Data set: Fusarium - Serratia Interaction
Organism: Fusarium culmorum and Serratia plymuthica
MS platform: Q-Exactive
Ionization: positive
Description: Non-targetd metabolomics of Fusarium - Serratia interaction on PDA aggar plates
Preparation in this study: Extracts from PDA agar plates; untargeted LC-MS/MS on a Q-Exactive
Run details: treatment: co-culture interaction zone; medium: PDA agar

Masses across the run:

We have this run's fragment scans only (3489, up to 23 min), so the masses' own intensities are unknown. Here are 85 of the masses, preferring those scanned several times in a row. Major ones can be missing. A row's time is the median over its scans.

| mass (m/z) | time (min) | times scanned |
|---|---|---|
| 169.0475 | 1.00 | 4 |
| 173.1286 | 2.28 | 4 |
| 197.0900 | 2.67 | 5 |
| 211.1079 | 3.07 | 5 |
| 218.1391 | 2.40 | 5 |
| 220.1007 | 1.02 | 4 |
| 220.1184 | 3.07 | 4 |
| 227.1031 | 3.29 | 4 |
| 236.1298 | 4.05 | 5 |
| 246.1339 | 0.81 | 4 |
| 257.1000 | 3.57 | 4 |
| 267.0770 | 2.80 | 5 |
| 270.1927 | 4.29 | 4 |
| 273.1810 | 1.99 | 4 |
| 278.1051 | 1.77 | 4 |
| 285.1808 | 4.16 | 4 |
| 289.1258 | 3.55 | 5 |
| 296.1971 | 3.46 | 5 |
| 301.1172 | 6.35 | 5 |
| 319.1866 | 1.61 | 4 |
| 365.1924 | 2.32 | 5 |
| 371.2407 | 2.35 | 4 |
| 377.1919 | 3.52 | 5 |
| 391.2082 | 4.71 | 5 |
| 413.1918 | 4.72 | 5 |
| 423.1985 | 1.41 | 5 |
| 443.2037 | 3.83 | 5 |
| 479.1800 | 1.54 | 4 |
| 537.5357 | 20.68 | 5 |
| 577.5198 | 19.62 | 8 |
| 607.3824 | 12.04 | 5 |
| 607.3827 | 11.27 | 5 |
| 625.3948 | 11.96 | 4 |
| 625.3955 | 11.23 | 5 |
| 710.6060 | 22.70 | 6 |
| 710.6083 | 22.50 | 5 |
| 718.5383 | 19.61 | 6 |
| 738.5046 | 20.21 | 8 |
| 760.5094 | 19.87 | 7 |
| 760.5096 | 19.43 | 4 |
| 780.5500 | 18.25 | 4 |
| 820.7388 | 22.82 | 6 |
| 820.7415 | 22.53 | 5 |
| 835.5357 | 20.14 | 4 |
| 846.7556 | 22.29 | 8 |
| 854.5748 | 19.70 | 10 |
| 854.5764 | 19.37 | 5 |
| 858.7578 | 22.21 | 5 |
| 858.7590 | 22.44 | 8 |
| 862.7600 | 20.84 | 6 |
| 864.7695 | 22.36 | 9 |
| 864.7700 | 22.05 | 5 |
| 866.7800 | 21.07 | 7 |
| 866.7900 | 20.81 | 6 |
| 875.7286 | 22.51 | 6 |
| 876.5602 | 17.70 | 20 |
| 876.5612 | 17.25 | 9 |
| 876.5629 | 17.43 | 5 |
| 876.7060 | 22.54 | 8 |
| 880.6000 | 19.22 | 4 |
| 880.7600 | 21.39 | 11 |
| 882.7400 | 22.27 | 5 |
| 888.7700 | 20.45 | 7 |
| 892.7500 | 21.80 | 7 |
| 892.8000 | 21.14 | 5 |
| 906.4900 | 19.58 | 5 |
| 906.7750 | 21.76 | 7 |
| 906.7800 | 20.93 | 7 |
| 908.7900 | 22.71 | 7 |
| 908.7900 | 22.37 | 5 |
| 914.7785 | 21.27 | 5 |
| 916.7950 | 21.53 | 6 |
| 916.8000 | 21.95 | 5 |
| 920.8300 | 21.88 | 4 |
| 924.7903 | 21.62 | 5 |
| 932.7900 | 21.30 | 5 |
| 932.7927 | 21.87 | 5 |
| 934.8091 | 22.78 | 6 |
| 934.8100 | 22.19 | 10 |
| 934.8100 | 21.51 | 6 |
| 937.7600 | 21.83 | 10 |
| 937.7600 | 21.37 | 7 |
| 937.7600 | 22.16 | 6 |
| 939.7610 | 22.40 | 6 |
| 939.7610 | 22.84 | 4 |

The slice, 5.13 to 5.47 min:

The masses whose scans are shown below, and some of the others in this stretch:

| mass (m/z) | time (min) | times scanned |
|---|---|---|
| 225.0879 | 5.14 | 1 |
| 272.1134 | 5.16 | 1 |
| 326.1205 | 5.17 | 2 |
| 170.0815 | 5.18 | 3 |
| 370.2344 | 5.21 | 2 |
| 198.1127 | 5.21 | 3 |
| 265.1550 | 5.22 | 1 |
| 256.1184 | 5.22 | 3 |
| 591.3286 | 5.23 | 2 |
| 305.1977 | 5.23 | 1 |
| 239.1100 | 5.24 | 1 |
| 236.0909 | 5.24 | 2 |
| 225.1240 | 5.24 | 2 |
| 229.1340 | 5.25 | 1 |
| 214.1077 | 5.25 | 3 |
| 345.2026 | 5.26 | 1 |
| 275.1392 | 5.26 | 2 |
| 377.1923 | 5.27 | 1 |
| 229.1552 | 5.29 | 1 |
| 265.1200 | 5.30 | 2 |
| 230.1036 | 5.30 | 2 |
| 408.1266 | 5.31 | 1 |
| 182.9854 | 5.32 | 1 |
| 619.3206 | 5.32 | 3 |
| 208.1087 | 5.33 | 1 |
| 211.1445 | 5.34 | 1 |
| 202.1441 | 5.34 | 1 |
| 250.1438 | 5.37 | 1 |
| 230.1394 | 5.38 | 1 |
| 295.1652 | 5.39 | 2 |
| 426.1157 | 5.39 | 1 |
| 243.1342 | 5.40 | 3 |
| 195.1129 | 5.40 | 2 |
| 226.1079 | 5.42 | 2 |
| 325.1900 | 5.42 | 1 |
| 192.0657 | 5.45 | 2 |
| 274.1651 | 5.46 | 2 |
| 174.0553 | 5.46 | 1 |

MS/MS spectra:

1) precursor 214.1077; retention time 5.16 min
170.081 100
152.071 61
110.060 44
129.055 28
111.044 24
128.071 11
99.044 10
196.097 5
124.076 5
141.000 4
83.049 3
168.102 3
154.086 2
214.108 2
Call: The ion is C10H16NO4+.
Peaks: 99.044 C5H7O2+; 110.060 C6H8NO+; 111.044 C6H7O2+; 124.076 C7H10NO+; 128.071 C6H10NO2+; 129.055 C6H9O3+; 152.071 C8H10NO2+; 170.081 C8H12NO3+; 196.097 C10H14NO3+; 214.108 C10H16NO4+ (precursor)

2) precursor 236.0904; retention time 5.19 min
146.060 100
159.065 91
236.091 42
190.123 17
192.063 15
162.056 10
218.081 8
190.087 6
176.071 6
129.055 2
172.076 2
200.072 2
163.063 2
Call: Tentative composition C12H14NO4+. A better scan would help confirm this.
Peaks: 146.060 C9H8NO+; 159.065 C7H11O4+; 162.056 C9H8NO2+; 176.071 C10H10NO2+; 190.087 C11H12NO2+; 218.081 C12H12NO3+; 236.091 C12H14NO4+ (precursor)

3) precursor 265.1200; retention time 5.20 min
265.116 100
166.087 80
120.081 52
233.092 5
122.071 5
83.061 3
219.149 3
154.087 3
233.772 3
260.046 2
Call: By mass alone: 120.081 C8H10N+. Commonly read as 120.081 (phenylalanine immonium), though other structures fit. Ranked ion formulas (unconfirmed): C13H17N2O4+, score 0.16.

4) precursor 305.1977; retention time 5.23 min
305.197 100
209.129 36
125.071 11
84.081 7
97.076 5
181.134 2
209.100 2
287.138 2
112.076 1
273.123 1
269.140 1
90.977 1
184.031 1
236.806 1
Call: C16H25N4O2+; most likely C16H24N4O2 as [M+H]+. No structure assigned.
Peaks: 84.081 C5H10N+; 97.076 C5H9N2+; 125.071 C6H9N2O+; 181.134 C10H17N2O+; 209.129 C11H17N2O2+; 305.197 C16H25N4O2+ (precursor)

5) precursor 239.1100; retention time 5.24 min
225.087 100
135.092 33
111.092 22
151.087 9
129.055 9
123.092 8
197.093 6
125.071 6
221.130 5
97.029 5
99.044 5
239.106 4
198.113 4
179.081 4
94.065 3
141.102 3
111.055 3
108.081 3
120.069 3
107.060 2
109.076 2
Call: By mass alone: 111.092 C6H11N2+.

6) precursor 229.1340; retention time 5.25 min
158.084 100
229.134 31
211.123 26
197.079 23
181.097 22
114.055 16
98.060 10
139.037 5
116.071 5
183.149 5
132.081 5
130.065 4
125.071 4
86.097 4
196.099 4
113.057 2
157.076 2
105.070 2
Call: The ion is C14H17N2O+.
Peaks: 86.097 C5H12N+; 98.060 C5H8NO+; 125.071 C6H9N2O+; 130.065 C9H8N+; 132.081 C9H10N+; 158.084 C10H10N2+•; 211.123 C14H15N2+; 229.134 C14H17N2O+ (precursor)

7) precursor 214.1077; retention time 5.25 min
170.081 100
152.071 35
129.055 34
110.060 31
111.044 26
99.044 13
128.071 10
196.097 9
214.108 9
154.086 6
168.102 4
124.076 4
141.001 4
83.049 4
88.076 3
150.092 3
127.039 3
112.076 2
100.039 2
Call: The ion is C10H16NO4+.
Peaks: 99.044 C5H7O2+; 110.060 C6H8NO+; 111.044 C6H7O2+; 124.076 C7H10NO+; 128.071 C6H10NO2+; 129.055 C6H9O3+; 152.071 C8H10NO2+; 154.086 C8H12NO2+; 168.102 C9H14NO2+; 170.081 C8H12NO3+; 196.097 C10H14NO3+; 214.108 C10H16NO4+ (precursor)

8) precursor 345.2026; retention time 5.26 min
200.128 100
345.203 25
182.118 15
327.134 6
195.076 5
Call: C16H29N2O6+; most likely C16H28N2O6 as [M+H]+. No structure assigned. Likely class: Carboxylic acids and derivatives.
Peaks: 182.118 C10H16NO2+; 200.128 C10H18NO3+; 345.203 C16H29N2O6+ (precursor)

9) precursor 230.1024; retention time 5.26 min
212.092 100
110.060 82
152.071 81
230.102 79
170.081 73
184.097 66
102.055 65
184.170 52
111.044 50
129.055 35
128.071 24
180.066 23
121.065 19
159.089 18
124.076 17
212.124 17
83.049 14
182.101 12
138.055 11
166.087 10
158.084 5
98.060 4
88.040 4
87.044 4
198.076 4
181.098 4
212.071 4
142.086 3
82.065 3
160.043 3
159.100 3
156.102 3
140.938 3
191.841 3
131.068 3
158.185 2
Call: The ion is C10H16NO5+.
Peaks: 83.049 C5H7O+; 87.044 C4H7O2+; 88.040 C3H6NO2+; 98.060 C5H8NO+; 102.055 C4H8NO2+; 110.060 C6H8NO+; 111.044 C6H7O2+; 121.065 C8H9O+; 124.076 C7H10NO+; 128.071 C6H10NO2+; 129.055 C6H9O3+; 138.055 C7H8NO2+; 152.071 C8H10NO2+; 166.087 C9H12NO2+; 170.081 C8H12NO3+; 180.066 C9H10NO3+; 184.097 C9H14NO3+; 212.092 C10H14NO4+; 230.102 C10H16NO5+ (precursor)

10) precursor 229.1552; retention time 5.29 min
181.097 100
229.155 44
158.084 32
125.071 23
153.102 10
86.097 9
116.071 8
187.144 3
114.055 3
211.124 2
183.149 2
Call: C11H21N2O3+; most likely C11H20N2O3 as [M+H]+. No structure assigned. Likely class: Carboxylic acids and derivatives.
Peaks: 86.097 C5H12N+; 116.071 C5H10NO2+; 125.071 C6H9N2O+; 153.102 C8H13N2O+; 181.097 C9H13N2O2+; 229.155 C11H21N2O3+ (precursor)

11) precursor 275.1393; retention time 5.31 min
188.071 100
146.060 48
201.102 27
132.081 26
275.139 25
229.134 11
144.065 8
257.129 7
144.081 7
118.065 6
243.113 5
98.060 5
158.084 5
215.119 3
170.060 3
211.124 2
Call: Tentatively 3-(1H-indol-3-yl)-2-(2-methylpropanamido)propanoic acid, CC(C)C(=O)NC(Cc1c[nH]c2ccccc12)C(=O)O or a related isomer (C15H18N2O3, [M+H]+). Likely class: Indoles and derivatives.
Peaks: 98.060 C5H8NO+; 118.065 C8H8N+; 132.081 C9H10N+; 144.065 C6H10NO3+; 144.081 C10H10N+; 146.060 C9H8NO+; 188.071 C11H10NO2+; 201.102 C12H13N2O+; 229.134 C14H17N2O+; 243.113 C14H15N2O2+; 257.129 C15H17N2O2+; 275.139 C15H19N2O3+ (precursor)

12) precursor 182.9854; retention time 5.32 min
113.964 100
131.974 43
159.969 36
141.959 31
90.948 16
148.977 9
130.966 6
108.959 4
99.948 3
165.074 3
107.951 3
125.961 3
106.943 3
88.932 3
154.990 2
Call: Reads as inorganic or metal-containing ion.

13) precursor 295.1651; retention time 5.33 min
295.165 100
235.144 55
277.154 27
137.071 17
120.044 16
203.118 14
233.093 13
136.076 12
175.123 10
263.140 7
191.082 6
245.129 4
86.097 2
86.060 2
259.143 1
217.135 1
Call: C15H23N2O4+; most likely C15H22N2O4 as [M+H]+. No structure assigned.
Peaks: 120.044 C7H6NO+; 136.076 C8H10NO+; 137.071 C7H9N2O+; 175.123 C11H15N2+; 191.082 C10H11N2O2+; 203.118 C12H15N2O+; 233.093 C12H13N2O3+; 235.144 C13H19N2O2+; 245.129 C14H17N2O2+; 263.140 C14H19N2O3+; 277.154 C15H21N2O3+; 295.165 C15H23N2O4+ (precursor)

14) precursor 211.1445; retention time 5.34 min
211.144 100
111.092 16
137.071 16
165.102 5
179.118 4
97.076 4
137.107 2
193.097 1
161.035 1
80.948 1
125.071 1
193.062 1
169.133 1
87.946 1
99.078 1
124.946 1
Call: C11H19N2O2+; most likely C11H18N2O2 as [M+H]+. No structure assigned.
Peaks: 97.076 C5H9N2+; 111.092 C6H11N2+; 125.071 C6H9N2O+; 137.071 C7H9N2O+; 137.107 C8H13N2+; 165.102 C9H13N2O+; 169.133 C9H17N2O+; 179.118 C10H15N2O+; 211.144 C11H19N2O2+ (precursor)

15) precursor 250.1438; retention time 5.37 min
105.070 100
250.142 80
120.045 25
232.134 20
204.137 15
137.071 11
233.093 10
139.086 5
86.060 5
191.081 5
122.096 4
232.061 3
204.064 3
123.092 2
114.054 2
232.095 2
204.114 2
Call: The ion is C14H20NO3+.
Peaks: 86.060 C4H8NO+; 105.070 C8H9+; 120.045 C7H6NO+; 122.096 C8H12N+; 204.137 C13H18NO+; 232.134 C14H18NO2+; 250.142 C14H20NO3+ (precursor)

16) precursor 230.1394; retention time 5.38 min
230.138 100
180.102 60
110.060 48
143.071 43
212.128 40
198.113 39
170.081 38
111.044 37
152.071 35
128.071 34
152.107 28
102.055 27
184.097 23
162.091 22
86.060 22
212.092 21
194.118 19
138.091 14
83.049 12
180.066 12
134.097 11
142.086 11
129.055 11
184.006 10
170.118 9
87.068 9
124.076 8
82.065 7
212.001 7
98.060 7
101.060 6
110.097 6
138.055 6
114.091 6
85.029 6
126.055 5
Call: The ion is C11H20NO4+.
Peaks: 82.065 C5H8N+; 83.049 C5H7O+; 85.029 C4H5O2+; 86.060 C4H8NO+; 98.060 C5H8NO+; 101.060 C5H9O2+; 102.055 C4H8NO2+; 110.060 C6H8NO+; 110.097 C7H12N+; 111.044 C6H7O2+; 114.091 C6H12NO+; 124.076 C7H10NO+; 126.055 C6H8NO2+; 128.071 C6H10NO2+; 129.055 C6H9O3+; 134.097 C9H12N+; 138.091 C8H12NO+; 142.086 C7H12NO2+; 143.071 C7H11O3+; 152.071 C8H10NO2+; 152.107 C9H14NO+; 162.091 C10H12NO+; 170.081 C8H12NO3+; 170.118 C9H16NO2+; 180.102 C10H14NO2+; 184.097 C9H14NO3+; 194.118 C11H16NO2+; 198.113 C10H16NO3+; 212.128 C11H18NO3+; 230.138 C11H20NO4+ (precursor)

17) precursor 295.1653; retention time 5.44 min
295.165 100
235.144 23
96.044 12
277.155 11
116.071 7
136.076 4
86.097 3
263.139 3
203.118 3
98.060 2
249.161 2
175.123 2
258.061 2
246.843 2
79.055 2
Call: The ion is C15H23N2O4+.
Peaks: 79.055 C6H7+; 86.097 C5H12N+; 96.044 C5H6NO+; 98.060 C5H8NO+; 116.071 C5H10NO2+; 136.076 C8H10NO+; 175.123 C11H15N2+; 203.118 C12H15N2O+; 235.144 C13H19N2O2+; 249.161 C14H21N2O2+; 263.139 C14H19N2O3+; 277.155 C15H21N2O3+; 295.165 C15H23N2O4+ (precursor)

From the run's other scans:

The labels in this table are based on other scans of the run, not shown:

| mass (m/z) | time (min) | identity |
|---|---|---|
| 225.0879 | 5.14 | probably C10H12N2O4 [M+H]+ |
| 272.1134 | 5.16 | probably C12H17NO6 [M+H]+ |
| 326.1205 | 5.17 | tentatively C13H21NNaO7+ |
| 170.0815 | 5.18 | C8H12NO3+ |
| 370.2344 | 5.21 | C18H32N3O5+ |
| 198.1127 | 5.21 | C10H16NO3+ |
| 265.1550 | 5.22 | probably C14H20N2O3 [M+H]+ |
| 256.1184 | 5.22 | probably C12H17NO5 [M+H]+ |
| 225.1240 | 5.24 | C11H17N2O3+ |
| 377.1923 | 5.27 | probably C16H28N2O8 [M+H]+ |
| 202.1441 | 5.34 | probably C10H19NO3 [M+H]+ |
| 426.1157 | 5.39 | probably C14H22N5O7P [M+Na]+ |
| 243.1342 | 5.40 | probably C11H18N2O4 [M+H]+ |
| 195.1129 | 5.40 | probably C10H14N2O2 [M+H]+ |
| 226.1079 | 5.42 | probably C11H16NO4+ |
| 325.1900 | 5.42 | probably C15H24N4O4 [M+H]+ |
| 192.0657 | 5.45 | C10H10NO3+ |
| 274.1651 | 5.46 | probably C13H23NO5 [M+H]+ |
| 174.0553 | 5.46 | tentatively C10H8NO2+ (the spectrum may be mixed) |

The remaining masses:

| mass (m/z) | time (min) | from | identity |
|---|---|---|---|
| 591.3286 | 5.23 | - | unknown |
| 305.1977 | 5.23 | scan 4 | probably C16H24N4O2 [M+H]+ |
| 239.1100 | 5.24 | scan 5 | unknown |
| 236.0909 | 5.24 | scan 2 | tentatively C12H14NO4+ |
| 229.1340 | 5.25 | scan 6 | C14H17N2O+ |
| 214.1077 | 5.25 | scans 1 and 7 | C10H16NO4+ |
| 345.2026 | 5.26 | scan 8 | probably C16H28N2O6 [M+H]+ |
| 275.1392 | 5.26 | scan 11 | tentatively 3-(1H-indol-3-yl)-2-(2-methylpropanamido)propanoic acid or an isomer, C15H18N2O3 [M+H]+ |
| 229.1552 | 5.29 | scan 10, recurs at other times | probably C11H20N2O3 [M+H]+ (perhaps background, or a peak's tail) |
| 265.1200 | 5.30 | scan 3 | unknown |
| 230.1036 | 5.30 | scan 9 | C10H16NO5+ |
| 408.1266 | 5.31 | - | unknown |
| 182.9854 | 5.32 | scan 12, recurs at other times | probably an inorganic or metal-containing ion (perhaps background, or a peak's tail) |
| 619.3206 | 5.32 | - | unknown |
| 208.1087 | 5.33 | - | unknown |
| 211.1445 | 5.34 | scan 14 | probably C11H18N2O2 [M+H]+ |
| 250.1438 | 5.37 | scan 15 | C14H20NO3+ |
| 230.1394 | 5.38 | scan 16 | C11H20NO4+ |
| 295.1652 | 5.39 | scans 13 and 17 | probably C15H22N2O4 [M+H]+ |